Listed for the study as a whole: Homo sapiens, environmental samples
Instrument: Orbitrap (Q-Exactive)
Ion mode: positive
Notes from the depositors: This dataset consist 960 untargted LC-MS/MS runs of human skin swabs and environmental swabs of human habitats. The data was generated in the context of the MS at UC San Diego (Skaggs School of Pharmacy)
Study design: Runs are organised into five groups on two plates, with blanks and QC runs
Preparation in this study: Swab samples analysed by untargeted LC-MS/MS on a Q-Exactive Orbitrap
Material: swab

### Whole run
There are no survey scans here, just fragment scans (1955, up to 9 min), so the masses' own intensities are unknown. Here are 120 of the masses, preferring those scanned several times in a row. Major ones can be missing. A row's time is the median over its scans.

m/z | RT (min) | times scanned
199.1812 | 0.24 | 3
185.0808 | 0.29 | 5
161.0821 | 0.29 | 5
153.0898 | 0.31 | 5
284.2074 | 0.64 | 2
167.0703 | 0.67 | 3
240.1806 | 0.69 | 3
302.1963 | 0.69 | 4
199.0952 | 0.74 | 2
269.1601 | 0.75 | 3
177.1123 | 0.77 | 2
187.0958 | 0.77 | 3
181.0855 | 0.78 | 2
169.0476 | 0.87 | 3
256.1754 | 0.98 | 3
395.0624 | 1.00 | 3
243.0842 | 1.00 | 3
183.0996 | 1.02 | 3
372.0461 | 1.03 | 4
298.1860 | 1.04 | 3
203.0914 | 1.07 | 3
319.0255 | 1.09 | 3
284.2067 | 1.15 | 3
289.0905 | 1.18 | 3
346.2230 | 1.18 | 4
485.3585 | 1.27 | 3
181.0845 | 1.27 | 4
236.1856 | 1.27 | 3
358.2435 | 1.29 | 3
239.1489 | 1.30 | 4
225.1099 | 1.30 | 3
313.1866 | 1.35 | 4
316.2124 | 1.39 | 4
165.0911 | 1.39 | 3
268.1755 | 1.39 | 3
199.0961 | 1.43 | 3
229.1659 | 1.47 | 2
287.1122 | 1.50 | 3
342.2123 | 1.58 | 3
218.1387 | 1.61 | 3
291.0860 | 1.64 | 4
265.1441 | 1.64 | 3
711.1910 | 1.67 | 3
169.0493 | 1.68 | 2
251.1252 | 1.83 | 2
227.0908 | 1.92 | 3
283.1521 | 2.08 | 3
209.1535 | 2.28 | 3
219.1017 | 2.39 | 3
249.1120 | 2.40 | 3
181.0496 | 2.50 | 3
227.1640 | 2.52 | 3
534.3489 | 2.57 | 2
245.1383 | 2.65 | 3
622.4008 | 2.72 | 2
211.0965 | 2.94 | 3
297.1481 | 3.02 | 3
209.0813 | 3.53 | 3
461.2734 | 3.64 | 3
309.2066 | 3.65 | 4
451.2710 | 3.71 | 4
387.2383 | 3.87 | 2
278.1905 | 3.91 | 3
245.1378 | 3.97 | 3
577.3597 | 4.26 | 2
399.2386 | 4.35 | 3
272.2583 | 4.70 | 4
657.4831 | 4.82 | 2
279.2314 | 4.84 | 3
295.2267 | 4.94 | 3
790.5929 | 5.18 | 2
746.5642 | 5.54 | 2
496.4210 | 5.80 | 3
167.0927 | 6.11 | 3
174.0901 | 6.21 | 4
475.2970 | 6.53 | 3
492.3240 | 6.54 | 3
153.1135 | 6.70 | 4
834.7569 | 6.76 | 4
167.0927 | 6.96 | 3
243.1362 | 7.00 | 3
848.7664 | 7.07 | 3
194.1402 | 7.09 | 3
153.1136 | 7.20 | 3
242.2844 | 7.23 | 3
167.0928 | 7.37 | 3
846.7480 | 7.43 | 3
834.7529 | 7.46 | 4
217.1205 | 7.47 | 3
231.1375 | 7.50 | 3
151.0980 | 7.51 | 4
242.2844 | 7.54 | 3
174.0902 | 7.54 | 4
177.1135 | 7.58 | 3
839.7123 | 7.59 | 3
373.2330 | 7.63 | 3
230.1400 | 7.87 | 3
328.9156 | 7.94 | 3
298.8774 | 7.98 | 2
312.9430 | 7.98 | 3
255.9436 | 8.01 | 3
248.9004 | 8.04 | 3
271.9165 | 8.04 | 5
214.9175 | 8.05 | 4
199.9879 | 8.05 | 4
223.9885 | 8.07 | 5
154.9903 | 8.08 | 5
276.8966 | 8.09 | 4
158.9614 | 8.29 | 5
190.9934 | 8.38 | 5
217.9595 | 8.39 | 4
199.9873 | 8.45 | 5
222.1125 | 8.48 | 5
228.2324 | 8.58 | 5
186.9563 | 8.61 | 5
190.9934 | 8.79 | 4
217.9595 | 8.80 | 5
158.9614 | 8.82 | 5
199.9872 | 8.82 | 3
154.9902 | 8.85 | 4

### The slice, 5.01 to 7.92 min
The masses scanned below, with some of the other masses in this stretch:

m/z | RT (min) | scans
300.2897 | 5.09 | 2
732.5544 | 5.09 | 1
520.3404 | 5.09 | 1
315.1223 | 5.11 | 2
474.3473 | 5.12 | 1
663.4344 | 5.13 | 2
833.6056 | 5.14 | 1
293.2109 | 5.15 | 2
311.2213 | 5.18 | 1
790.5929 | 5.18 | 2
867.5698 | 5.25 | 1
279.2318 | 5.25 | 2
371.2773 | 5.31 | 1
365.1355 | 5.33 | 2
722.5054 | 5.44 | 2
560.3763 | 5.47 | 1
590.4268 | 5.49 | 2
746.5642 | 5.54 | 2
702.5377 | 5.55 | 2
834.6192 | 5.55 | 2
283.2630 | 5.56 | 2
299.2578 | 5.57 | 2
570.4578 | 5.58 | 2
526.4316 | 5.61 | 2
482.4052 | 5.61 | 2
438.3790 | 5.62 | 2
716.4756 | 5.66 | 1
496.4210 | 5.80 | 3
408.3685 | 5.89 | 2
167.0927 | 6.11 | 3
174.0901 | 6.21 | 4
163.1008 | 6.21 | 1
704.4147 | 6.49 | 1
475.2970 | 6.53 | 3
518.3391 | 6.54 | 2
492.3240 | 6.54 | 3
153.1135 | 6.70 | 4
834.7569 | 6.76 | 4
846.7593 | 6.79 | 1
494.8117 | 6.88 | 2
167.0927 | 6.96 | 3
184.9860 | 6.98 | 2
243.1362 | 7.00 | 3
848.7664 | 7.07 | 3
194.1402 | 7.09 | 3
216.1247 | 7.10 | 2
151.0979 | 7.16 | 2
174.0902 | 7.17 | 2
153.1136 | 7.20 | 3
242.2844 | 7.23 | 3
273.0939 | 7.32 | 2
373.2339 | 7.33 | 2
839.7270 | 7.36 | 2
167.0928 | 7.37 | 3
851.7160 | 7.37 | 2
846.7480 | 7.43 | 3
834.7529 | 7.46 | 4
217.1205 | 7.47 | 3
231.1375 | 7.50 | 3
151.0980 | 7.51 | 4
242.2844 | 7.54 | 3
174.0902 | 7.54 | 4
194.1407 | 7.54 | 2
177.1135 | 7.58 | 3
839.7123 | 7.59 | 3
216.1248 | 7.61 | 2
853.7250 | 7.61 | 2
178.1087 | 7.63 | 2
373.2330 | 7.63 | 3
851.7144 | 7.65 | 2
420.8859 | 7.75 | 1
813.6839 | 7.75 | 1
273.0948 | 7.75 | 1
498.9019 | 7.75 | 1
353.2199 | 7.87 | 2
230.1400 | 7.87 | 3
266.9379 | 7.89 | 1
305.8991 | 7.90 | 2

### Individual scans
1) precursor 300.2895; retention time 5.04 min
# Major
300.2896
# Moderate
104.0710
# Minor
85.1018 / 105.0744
The ion is C18H38NO2+. Confidence 1.00.
Peak formulas, by exact mass:
  300.2896: precursor
  104.0710: C4H10NO2+
  85.1018: C6H13+

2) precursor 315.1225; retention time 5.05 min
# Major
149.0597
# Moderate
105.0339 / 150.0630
[M+H]+ of C18H18O5; probably Diethylene glycol dibenzoate, O=C(OCCOCCOC(=O)c1ccccc1)c1ccccc1 or a near isomer. Confidence 0.89.
Chance of each structure for C18H18O5 [M+H]+:
  Diethylene glycol dibenzoate, O=C(OCCOCCOC(=O)c1ccccc1)c1ccccc1: 0.42
  not listed: 0.58
Peak formulas, by exact mass:
  149.0597: C9H9O2+
  105.0339: C7H5O+

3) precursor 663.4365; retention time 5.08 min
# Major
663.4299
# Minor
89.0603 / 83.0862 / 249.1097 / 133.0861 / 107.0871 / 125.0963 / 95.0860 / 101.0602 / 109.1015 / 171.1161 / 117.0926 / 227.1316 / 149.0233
Fragments with one fitting formula: 125.0963 C8H13O+, 109.1015 C8H13+, 101.0602 C5H9O2+, 95.0860 C7H11+, 89.0603 C4H9O2+, 83.0862 C6H11+. Often a marker: 89.0603 (polyethylene glycol unit); isomers are possible. No formula scored well. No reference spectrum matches.

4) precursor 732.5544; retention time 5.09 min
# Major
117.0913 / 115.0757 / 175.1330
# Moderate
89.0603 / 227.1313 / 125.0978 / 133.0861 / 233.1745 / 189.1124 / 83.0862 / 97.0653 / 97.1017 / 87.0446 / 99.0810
Tentative composition C40H79NO8P+. This spectrum alone may not be enough to confirm it. Confidence 0.59.
Peak formulas, by exact mass:
  233.1745: C12H25O4+
  227.1313: C15H17NO+•
  189.1124: C9H17O4+
  175.1330: C9H19O3+
  117.0913: C6H13O2+
  115.0757: C6H11O2+
  99.0810: C6H11O+
  97.1017: C7H13+
  97.0653: C6H9O+
  87.0446: C4H7O2+
  83.0862: C6H11+

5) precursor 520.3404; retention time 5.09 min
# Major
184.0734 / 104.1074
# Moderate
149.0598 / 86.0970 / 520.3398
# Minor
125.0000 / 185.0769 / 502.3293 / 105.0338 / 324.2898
Level 3: LPC 18:2 | C26H50NO7P | [M+H]+.
Peak formulas, by exact mass:
  520.3398: precursor
  502.3293: C26H49NO6P+ (H2O lost)
  324.2898: C20H38NO2+
  184.0734: C5H15NO4P+
  149.0598: C9H9O2+
  125.0000: C2H6O4P+
  105.0338: C7H5O+
  104.1074: C5H14NO+
  86.0970: C5H12N+

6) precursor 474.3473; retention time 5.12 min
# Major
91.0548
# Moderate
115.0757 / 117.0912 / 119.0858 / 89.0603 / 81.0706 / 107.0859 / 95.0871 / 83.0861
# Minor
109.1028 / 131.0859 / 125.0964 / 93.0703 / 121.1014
Fragments with one fitting formula: 131.0859 C10H11+, 125.0964 C8H13O+, 121.1014 C9H13+, 119.0858 C9H11+, 117.0912 C6H13O2+, 115.0757 C6H11O2+, 107.0859 C8H11+, 93.0703 C7H9+, 91.0548 C7H7+, 89.0603 C4H9O2+, 83.0861 C6H11+, 81.0706 C6H9+. Often a marker: 91.0548 (benzyl or tropylium); isomers are possible. No formula scored well. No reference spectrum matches.

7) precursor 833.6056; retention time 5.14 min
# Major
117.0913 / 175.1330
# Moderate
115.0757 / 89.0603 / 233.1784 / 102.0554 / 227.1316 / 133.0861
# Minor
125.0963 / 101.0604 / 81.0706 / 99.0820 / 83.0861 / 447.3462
Fragments with one fitting formula: 125.0963 C8H13O+, 117.0913 C6H13O2+, 115.0757 C6H11O2+, 102.0554 C4H8NO2+, 101.0604 C5H9O2+, 89.0603 C4H9O2+, 83.0861 C6H11+, 81.0706 C6H9+. Often a marker: 89.0603 (polyethylene glycol unit); isomers are possible. No formula scored well. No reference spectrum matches.

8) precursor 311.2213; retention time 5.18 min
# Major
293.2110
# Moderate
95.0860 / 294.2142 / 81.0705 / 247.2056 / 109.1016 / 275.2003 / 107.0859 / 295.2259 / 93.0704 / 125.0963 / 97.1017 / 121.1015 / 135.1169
The ion is C18H31O4+. Confidence 1.00.
Peak formulas, by exact mass:
  293.2110: C18H29O3+ (H2O lost)
  275.2003: C18H27O2+ (2 H2O lost)
  247.2056: C17H27O+ (CH2O2 + H2O lost)
  135.1169: C10H15+
  125.0963: C8H13O+
  121.1015: C9H13+
  109.1016: C8H13+
  107.0859: C8H11+
  97.1017: C7H13+
  95.0860: C7H11+
  93.0704: C7H9+
  81.0705: C6H9+

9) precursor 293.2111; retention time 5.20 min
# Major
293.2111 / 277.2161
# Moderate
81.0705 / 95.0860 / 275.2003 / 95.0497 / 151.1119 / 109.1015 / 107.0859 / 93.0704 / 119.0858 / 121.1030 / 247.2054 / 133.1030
The ion is C18H29O3+. Confidence 1.00.
Peak formulas, by exact mass:
  293.2111: precursor
  275.2003: C18H27O2+ (H2O lost)
  247.2054: C17H27O+ (CH2O2 lost)
  151.1119: C10H15O+
  119.0858: C9H11+
  109.1015: C8H13+
  107.0859: C8H11+
  95.0860: C7H11+
  95.0497: C6H7O+
  93.0704: C7H9+
  81.0705: C6H9+

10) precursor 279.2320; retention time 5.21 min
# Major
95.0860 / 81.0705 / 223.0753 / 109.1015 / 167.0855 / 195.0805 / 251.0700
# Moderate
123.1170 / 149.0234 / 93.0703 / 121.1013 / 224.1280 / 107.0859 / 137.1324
The ion is C18H31O2+. Confidence 1.00.
Peak formulas, by exact mass:
  137.1324: C10H17+
  123.1170: C9H15+
  121.1013: C9H13+
  109.1015: C8H13+
  107.0859: C8H11+
  95.0860: C7H11+
  93.0703: C7H9+
  81.0705: C6H9+

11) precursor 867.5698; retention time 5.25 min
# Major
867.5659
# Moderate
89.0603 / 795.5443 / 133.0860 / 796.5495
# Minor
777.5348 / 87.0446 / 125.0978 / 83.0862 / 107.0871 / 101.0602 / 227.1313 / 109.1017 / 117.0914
Tentative composition C44H83O16+. Another ion of the same compound would help confirm this.

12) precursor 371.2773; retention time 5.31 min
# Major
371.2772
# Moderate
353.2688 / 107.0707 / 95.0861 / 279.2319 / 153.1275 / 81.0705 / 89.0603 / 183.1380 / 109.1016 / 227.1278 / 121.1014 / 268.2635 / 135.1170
Neutral losses: H2O to 353.2688. Fragments with one fitting formula: 153.1275 C10H17O+, 135.1170 C10H15+, 121.1014 C9H13+, 109.1016 C8H13+, 107.0707 C4H11O3+, 95.0861 C7H11+, 89.0603 C4H9O2+, 81.0705 C6H9+. Often a marker: 89.0603 (polyethylene glycol unit); isomers are possible. No formula scored well. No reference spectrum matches. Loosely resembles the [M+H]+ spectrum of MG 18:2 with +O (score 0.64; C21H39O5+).

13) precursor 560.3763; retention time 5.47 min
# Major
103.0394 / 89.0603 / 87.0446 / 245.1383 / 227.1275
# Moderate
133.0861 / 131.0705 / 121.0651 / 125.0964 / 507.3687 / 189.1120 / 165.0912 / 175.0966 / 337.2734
Tentative composition C29H54NO9+. This spectrum alone may not be enough to confirm it. Confidence 0.53.
Chance of each structure for C29H50O9 [M+NH4]+:
  CCCCCCCCCc1ccc(OCCOCCOCCOCCOCCOCCOCC(=O)O)cc1: 0.12
  CCC(C)CCC(CC)c1ccc(OCCOCCOCCOCCOCCOCCOCC(=O)O)cc1: 0.04
  not listed: 0.84
Peak formulas, by exact mass:
  337.2734: C21H37O3+
  245.1383: C12H21O5+
  227.1275: C12H19O4+
  189.1120: C9H17O4+
  175.0966: C8H15O4+
  165.0912: C10H13O2+
  131.0705: C6H11O3+
  125.0964: C8H13O+
  121.0651: C8H9O+
  103.0394: C4H7O3+
  89.0603: C4H9O2+
  87.0446: C4H7O2+

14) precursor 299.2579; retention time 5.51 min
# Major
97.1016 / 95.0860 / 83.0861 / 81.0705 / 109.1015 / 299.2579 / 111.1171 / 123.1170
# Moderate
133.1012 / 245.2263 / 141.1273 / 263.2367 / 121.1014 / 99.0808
The ion is C18H35O3+. Confidence 1.00.
Peak formulas, by exact mass:
  299.2579: precursor
  263.2367: C18H31O+ (2 H2O lost)
  245.2263: C18H29+ (3 H2O lost)
  141.1273: C9H17O+
  123.1170: C9H15+
  121.1014: C9H13+
  111.1171: C8H15+
  109.1015: C8H13+
  99.0808: C6H11O+
  97.1016: C7H13+
  95.0860: C7H11+
  83.0861: C6H11+
  81.0705: C6H9+

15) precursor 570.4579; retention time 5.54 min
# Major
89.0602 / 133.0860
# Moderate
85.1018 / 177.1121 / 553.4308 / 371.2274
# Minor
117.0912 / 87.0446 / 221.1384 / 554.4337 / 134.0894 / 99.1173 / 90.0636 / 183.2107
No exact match. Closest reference: Polidocanol, CCCCCCCCCCCCOCCOCCOCCOCCOCCOCCOCCOCCOCCO ([M+NH4]+ 600.4681), shifted by -30.0106 (-CH2O). So [M+NH4]+ of C29H60O9. The formula is firmer than the structure.
Peak formulas, by exact mass:
  553.4308: C29H61O9+ (NH3 lost)
  371.2274: C16H35O9+
  221.1384: C10H21O5+
  183.2107: C13H27+
  177.1121: C8H17O4+
  117.0912: C6H13O2+
  99.1173: C7H15+
  89.0602: C4H9O2+
  87.0446: C4H7O2+
  85.1018: C6H13+

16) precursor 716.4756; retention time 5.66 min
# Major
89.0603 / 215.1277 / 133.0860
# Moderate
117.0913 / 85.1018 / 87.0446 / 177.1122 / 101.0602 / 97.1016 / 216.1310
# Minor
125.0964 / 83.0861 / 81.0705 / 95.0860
Fragments with one fitting formula: 125.0964 C8H13O+, 117.0913 C6H13O2+, 101.0602 C5H9O2+, 97.1016 C7H13+, 95.0860 C7H11+, 89.0603 C4H9O2+, 87.0446 C4H7O2+, 85.1018 C6H13+, 83.0861 C6H11+, 81.0705 C6H9+. Often a marker: 89.0603 (polyethylene glycol unit); isomers are possible. Candidate ion formulas, none certain: C38H70NO9S+ 0.17; C41H66NO9+ 0.16. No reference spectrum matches.

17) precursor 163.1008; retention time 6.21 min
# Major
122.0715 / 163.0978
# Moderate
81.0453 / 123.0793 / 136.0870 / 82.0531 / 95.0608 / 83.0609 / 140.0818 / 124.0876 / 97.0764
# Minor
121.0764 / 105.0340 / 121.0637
No formula scored well. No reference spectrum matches.

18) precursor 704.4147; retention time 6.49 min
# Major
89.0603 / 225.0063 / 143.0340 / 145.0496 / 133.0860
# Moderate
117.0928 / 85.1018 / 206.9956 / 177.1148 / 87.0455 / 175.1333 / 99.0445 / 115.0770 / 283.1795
Fragments with one fitting formula: 99.0445 C5H7O2+, 89.0603 C4H9O2+, 85.1018 C6H13+. Often a marker: 89.0603 (polyethylene glycol unit); isomers are possible. No formula scored well. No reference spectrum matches.

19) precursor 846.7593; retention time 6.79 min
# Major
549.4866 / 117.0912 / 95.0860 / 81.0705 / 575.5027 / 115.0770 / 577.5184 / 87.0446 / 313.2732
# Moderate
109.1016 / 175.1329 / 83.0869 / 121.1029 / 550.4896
Fragments with one fitting formula: 117.0912 C6H13O2+, 109.1016 C8H13+, 95.0860 C7H11+, 87.0446 C4H7O2+, 81.0705 C6H9+. No formula scored well. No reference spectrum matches.

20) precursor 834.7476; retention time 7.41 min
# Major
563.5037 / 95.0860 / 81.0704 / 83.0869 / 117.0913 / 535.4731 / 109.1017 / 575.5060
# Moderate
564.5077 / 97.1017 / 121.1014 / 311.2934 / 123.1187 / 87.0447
Fragments with one fitting formula: 121.1014 C9H13+, 117.0913 C6H13O2+, 109.1017 C8H13+, 97.1017 C7H13+, 95.0860 C7H11+, 87.0447 C4H7O2+, 81.0704 C6H9+. No formula scored well. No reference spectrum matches.

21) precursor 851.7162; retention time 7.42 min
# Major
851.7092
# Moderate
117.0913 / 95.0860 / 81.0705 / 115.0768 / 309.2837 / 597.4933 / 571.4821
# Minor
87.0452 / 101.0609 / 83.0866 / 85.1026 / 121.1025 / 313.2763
Tentative composition C55H95O6+. This scan alone may not settle the call.

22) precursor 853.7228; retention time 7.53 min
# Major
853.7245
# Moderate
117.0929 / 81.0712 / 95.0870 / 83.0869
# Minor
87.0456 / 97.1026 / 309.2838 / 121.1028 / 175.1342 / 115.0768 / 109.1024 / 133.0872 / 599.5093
The ion is C53H98NaO6+. This scan alone may not settle the call.

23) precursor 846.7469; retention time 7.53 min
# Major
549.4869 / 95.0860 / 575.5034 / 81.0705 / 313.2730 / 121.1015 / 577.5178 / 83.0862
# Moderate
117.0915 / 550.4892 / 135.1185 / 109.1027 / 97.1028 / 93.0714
Tentative composition C53H98NO6+.

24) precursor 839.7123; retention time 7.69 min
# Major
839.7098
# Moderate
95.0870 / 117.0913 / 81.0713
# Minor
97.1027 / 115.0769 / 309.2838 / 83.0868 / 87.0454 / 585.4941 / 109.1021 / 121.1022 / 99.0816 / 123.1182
Tentative composition C52H96NaO6+. Another ion of the same compound would help confirm this.

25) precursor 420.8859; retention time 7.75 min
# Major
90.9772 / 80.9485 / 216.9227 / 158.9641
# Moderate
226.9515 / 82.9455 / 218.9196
Reads as inorganic or metal-containing ion. Confidence 0.80.

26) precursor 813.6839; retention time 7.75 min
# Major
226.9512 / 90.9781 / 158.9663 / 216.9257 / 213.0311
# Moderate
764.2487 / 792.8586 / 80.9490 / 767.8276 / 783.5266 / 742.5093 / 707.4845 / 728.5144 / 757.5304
Tentative composition C50H92NaO6+. The selected precursor is its M+2 isotope peak.

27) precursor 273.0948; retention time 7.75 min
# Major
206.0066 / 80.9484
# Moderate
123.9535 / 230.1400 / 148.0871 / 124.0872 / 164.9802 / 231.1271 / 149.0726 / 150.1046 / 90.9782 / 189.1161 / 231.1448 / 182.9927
Fragments with one fitting formula: 148.0871 C8H10N3+, 124.0872 C6H10N3+. No formula scored well. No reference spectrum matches.

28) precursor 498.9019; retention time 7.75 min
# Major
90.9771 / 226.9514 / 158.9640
Reads as salt cluster ion. Confidence 0.96.

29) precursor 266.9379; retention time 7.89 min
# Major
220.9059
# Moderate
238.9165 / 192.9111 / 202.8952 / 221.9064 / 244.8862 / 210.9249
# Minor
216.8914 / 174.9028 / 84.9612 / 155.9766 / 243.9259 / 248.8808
Reads as inorganic or metal-containing ion. Confidence 0.80.

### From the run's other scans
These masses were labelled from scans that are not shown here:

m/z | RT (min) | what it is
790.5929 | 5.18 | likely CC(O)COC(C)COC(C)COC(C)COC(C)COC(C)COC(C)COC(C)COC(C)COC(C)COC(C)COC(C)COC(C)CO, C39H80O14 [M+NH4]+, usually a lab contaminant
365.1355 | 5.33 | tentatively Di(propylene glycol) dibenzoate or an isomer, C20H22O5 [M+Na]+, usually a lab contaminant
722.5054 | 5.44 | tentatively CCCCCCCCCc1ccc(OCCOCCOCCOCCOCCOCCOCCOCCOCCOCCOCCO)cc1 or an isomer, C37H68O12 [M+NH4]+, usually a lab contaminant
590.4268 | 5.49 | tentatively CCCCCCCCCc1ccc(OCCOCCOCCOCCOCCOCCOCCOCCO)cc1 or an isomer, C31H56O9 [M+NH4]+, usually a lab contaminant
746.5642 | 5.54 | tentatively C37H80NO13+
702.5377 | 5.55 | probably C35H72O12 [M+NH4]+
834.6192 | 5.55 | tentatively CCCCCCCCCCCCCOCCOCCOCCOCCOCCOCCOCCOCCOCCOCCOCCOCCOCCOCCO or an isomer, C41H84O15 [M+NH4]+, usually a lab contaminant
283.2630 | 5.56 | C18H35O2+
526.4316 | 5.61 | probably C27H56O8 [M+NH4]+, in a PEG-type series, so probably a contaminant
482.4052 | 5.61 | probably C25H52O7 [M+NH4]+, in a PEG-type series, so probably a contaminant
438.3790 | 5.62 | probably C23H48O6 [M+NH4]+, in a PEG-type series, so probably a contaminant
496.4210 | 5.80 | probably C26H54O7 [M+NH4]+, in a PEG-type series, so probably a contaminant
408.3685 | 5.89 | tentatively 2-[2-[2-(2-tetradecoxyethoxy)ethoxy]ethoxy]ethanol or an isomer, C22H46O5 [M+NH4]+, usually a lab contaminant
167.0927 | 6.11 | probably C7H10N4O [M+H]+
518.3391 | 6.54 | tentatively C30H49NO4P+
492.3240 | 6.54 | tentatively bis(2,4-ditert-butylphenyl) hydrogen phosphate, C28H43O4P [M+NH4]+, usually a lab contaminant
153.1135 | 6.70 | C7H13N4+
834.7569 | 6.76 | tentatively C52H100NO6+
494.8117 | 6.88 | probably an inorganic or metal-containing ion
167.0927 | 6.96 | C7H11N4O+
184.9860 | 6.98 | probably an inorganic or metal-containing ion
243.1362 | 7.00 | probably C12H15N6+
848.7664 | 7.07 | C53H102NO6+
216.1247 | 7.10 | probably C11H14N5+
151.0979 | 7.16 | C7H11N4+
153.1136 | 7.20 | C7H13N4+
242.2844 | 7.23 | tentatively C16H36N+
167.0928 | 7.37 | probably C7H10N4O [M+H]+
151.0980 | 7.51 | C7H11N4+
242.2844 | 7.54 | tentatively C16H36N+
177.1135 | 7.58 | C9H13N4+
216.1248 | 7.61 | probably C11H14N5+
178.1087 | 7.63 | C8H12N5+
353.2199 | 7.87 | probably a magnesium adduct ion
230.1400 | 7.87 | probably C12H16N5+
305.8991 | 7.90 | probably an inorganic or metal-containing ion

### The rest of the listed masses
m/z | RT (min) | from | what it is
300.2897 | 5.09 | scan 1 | C18H38NO2+
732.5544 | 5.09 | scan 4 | tentatively C40H79NO8P+
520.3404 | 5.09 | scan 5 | LPC 18:2, C26H50NO7P [M+H]+
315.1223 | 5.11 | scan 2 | likely Diethylene glycol dibenzoate or an isomer, C18H18O5 [M+H]+, usually a lab contaminant
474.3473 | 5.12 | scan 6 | unassigned
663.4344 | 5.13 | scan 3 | unassigned
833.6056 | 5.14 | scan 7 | unassigned
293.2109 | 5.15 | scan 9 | C18H29O3+
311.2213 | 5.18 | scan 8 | C18H31O4+
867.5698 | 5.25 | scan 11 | tentatively C44H83O16+
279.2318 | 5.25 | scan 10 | C18H31O2+
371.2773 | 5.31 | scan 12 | unassigned
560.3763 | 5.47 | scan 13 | tentatively C29H54NO9+
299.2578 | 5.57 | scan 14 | C18H35O3+
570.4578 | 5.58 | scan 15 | probably C29H60O9 [M+NH4]+, in a PEG-type series, so probably a contaminant
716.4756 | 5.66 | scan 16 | unassigned
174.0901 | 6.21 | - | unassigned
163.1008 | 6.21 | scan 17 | unassigned
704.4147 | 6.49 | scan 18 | unassigned
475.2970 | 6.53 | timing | probably [M+H]+ of the molecule that gives 492.3240 (C28H43O4P), usually a lab contaminant
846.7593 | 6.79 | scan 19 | unassigned
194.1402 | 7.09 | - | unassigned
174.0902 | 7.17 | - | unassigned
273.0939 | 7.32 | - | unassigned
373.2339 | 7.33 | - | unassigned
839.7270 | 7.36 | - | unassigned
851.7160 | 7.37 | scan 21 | tentatively C55H95O6+
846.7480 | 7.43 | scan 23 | perhaps an isotope peak of C53H98NO6+
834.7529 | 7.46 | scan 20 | unassigned
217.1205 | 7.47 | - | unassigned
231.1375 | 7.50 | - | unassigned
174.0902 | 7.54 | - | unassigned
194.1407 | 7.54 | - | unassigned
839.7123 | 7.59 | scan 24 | tentatively C52H96NaO6+
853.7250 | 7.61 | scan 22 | probably C53H98NaO6+
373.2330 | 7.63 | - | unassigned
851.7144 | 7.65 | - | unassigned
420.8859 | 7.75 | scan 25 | probably an inorganic or metal-containing ion
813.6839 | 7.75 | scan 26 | perhaps an isotope peak of C50H92NaO6+
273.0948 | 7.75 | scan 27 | unassigned
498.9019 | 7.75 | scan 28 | probably a salt cluster ion
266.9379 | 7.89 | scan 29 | probably an inorganic or metal-containing ion

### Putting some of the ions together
- At 6.54 min, 2 masses probably come from one molecule, tentatively bis(2,4-ditert-butylphenyl) hydrogen phosphate (C28H43O4P), usually a lab contaminant: 492.3240 [M+NH4]+ and 475.2970 [M+H]+.